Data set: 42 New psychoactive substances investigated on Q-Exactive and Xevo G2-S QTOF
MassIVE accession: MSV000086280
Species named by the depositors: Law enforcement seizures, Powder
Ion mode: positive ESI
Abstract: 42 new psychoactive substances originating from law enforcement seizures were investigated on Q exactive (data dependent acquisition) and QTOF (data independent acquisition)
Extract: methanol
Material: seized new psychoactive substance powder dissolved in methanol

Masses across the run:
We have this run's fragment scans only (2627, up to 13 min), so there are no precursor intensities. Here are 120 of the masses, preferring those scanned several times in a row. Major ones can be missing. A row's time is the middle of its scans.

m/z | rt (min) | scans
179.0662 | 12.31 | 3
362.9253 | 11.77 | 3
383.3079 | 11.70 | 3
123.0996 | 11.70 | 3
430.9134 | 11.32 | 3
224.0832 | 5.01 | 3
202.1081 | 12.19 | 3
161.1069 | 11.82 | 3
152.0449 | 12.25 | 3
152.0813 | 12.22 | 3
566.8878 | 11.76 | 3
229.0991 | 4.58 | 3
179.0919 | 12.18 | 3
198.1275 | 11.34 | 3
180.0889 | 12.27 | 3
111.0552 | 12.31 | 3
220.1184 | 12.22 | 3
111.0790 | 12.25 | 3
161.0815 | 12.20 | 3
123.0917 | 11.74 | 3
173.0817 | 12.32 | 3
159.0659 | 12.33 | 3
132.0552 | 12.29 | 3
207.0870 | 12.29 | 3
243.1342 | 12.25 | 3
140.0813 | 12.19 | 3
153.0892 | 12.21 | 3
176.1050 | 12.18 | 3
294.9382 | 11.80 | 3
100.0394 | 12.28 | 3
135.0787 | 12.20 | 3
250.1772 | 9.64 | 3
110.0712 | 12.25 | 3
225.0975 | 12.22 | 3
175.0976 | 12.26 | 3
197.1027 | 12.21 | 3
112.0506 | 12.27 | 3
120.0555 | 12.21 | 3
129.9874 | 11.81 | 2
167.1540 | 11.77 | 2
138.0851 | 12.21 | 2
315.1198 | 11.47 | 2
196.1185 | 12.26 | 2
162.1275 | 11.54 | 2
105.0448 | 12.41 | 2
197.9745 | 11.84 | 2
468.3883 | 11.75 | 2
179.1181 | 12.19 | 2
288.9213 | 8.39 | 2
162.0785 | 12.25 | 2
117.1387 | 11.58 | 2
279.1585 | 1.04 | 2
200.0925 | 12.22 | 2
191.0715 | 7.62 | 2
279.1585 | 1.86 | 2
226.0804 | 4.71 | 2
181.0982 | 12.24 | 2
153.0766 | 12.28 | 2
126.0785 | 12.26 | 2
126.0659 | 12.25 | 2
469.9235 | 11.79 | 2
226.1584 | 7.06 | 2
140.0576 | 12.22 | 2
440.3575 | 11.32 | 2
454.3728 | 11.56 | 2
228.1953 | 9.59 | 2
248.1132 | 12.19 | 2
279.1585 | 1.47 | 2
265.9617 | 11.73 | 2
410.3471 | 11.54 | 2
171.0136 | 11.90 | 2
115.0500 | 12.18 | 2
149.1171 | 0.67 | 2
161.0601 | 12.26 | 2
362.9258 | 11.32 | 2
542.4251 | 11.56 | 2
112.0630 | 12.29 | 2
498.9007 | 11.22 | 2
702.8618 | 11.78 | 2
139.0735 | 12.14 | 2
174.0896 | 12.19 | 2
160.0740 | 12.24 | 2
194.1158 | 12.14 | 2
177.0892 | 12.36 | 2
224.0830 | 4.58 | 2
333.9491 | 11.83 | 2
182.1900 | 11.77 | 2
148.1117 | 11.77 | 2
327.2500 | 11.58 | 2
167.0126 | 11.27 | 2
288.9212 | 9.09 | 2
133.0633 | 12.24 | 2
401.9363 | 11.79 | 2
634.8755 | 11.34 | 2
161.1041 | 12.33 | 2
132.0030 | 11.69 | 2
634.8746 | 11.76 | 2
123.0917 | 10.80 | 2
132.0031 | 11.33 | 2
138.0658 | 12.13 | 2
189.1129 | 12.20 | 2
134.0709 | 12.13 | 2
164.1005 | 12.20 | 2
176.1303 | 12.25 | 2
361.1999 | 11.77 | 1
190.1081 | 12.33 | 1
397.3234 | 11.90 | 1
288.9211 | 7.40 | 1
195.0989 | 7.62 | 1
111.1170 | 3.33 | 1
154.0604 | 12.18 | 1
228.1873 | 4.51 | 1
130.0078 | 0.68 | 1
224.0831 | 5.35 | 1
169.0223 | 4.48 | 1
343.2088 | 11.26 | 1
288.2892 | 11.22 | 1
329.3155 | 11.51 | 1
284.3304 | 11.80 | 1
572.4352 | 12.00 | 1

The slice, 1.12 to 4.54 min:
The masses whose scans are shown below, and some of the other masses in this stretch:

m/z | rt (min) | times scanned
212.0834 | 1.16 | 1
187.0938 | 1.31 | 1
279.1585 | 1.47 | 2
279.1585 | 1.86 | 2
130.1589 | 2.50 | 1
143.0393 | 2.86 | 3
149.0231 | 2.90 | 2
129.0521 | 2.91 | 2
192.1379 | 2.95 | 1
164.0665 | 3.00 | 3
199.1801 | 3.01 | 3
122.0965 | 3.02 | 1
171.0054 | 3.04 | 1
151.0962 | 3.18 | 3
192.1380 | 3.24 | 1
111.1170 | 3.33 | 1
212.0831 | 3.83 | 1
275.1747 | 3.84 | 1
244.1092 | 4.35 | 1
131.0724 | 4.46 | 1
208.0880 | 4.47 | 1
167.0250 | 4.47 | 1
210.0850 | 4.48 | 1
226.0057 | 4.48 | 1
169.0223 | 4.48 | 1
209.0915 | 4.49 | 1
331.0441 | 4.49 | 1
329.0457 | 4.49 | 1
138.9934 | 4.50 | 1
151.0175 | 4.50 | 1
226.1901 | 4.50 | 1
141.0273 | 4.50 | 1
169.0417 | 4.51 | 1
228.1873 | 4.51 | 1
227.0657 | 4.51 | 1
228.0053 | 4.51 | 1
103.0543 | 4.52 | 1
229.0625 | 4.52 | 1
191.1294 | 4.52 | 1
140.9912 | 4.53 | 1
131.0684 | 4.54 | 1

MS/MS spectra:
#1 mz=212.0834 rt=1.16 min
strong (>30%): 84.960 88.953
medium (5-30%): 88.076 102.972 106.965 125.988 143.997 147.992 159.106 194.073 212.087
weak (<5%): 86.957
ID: Ion C11H15ClNO+, likely [M+H]+ of C11H14ClNO; structure open. Some main peaks are unassigned, so the spectrum may be mixed.

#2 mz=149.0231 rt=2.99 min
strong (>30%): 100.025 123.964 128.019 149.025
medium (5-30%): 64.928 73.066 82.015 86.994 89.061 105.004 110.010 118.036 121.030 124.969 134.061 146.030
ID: Best ion formula, uncertain: C8H5O3+. This spectrum alone may not be enough to confirm it. Some main peaks are unassigned, so the spectrum may be mixed.

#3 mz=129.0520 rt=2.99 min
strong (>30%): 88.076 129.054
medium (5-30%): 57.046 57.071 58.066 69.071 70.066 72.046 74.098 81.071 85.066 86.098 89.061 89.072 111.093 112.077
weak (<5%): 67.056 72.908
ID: Low-mass fragments fit 89.061 C4H9O2+, 57.071 C4H9+. Possible markers: 89.061 (polyethylene glycol unit).

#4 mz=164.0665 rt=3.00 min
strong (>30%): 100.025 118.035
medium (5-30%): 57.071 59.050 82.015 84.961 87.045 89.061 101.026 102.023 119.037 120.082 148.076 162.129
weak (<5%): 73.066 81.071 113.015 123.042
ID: Likely magnesium adduct ion: MgC6H10N3O+. A better scan would help confirm this. (p = 0.85)

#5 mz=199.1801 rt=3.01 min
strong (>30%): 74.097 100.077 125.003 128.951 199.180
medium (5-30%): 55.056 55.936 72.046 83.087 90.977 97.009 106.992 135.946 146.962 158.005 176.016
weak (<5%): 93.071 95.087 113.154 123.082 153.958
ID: Ion C11H23N2O+, likely [M+H]+ of C11H22N2O; structure open. Some main peaks are unassigned, so the spectrum may be mixed.

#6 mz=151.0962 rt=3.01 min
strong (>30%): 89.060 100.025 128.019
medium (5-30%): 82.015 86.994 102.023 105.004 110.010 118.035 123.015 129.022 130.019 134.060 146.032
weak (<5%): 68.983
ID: Composition C6H15O4+; not identified further. Some main peaks are unassigned, so the spectrum may be mixed.

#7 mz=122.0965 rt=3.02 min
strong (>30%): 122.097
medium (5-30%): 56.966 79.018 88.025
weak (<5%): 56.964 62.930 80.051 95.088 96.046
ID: Composition C8H12N+; not identified further. A better scan would help confirm this.

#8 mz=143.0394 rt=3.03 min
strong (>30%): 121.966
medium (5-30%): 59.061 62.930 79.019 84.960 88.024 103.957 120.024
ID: Unknown.

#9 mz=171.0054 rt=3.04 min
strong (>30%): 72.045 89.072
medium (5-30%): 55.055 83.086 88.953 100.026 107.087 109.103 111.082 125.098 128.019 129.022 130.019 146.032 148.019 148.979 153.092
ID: Unassigned.

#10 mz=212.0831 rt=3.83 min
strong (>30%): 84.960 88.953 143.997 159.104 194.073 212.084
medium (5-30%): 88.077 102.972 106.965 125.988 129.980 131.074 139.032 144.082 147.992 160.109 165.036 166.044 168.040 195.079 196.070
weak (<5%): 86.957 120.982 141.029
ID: Ion C11H15ClNO+, likely [M+H]+ of C11H14ClNO; structure open.

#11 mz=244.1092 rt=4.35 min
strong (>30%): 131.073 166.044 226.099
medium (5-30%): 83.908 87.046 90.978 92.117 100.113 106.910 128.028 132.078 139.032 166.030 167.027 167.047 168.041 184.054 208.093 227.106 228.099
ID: Best ion formula, uncertain: C12H19ClNO2+. This ion alone may not settle the call. Some main peaks are unassigned, so the spectrum may be mixed.

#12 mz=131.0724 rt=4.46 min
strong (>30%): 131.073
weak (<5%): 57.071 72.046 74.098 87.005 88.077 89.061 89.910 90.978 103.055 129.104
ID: Low-mass fragments fit 103.055 C8H7+, 89.061 C4H9O2+, 57.071 C4H9+. Possible markers: 89.061 (polyethylene glycol unit).

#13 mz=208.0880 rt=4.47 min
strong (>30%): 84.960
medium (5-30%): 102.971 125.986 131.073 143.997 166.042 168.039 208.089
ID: Composition C12H15ClN+; not identified further. This ion alone may not settle the call. Some main peaks are unassigned, so the spectrum may be mixed.

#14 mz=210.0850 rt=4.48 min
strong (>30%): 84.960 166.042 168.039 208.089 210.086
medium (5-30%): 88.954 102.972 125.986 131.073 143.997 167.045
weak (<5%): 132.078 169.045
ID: Best ion formula, uncertain: C7H13N3NaO3+. This ion alone may not settle the call. Some main peaks are unassigned, so the spectrum may be mixed.

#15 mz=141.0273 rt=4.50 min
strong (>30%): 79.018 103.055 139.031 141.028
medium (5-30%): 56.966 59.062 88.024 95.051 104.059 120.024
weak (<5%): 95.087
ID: Low-mass fragments fit 95.051 C6H7O+.

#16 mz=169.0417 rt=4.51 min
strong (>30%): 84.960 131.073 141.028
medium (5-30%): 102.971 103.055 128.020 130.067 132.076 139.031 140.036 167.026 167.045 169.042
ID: Precursor loses CH2O to 139.031. Low-mass fragments fit 103.055 C8H7+.

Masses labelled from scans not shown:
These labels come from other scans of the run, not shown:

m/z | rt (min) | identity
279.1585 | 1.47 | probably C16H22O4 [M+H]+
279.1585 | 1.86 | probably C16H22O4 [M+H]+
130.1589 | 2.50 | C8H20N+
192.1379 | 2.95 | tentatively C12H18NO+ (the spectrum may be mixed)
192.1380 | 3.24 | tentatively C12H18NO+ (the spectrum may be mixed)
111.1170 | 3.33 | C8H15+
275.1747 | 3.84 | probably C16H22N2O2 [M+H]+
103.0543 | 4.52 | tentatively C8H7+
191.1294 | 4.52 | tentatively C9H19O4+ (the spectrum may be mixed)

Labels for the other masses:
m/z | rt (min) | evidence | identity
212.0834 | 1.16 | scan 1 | probably C11H14ClNO [M+H]+ (the spectrum may be mixed)
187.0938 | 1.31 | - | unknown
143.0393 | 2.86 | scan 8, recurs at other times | unknown (perhaps background, or a peak's tail)
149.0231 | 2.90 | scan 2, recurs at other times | tentatively C8H5O3+ (the spectrum may be mixed) (perhaps background, or a peak's tail)
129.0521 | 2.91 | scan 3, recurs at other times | unknown (perhaps background, or a peak's tail)
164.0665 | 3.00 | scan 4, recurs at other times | probably a magnesium adduct ion (perhaps background, or a peak's tail)
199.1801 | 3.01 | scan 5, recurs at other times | probably C11H22N2O [M+H]+ (the spectrum may be mixed) (perhaps background, or a peak's tail)
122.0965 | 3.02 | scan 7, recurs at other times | probably C8H12N+ (perhaps background, or a peak's tail)
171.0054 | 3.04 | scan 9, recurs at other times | unknown (perhaps background, or a peak's tail)
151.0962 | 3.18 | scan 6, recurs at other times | probably C6H15O4+ (the spectrum may be mixed) (perhaps background, or a peak's tail)
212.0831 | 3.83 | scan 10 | probably C11H14ClNO [M+H]+
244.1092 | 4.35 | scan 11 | tentatively C12H19ClNO2+ (the spectrum may be mixed)
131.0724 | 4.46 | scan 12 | unknown
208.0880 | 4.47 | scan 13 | probably C12H15ClN+ (the spectrum may be mixed)
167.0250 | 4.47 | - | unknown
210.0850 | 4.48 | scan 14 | tentatively C7H13N3NaO3+ (the spectrum may be mixed)
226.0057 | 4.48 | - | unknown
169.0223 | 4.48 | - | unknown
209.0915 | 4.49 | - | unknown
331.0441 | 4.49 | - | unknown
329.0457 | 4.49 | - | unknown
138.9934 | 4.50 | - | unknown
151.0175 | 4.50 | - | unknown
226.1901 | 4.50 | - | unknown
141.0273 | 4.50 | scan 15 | unknown
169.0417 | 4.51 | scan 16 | unknown
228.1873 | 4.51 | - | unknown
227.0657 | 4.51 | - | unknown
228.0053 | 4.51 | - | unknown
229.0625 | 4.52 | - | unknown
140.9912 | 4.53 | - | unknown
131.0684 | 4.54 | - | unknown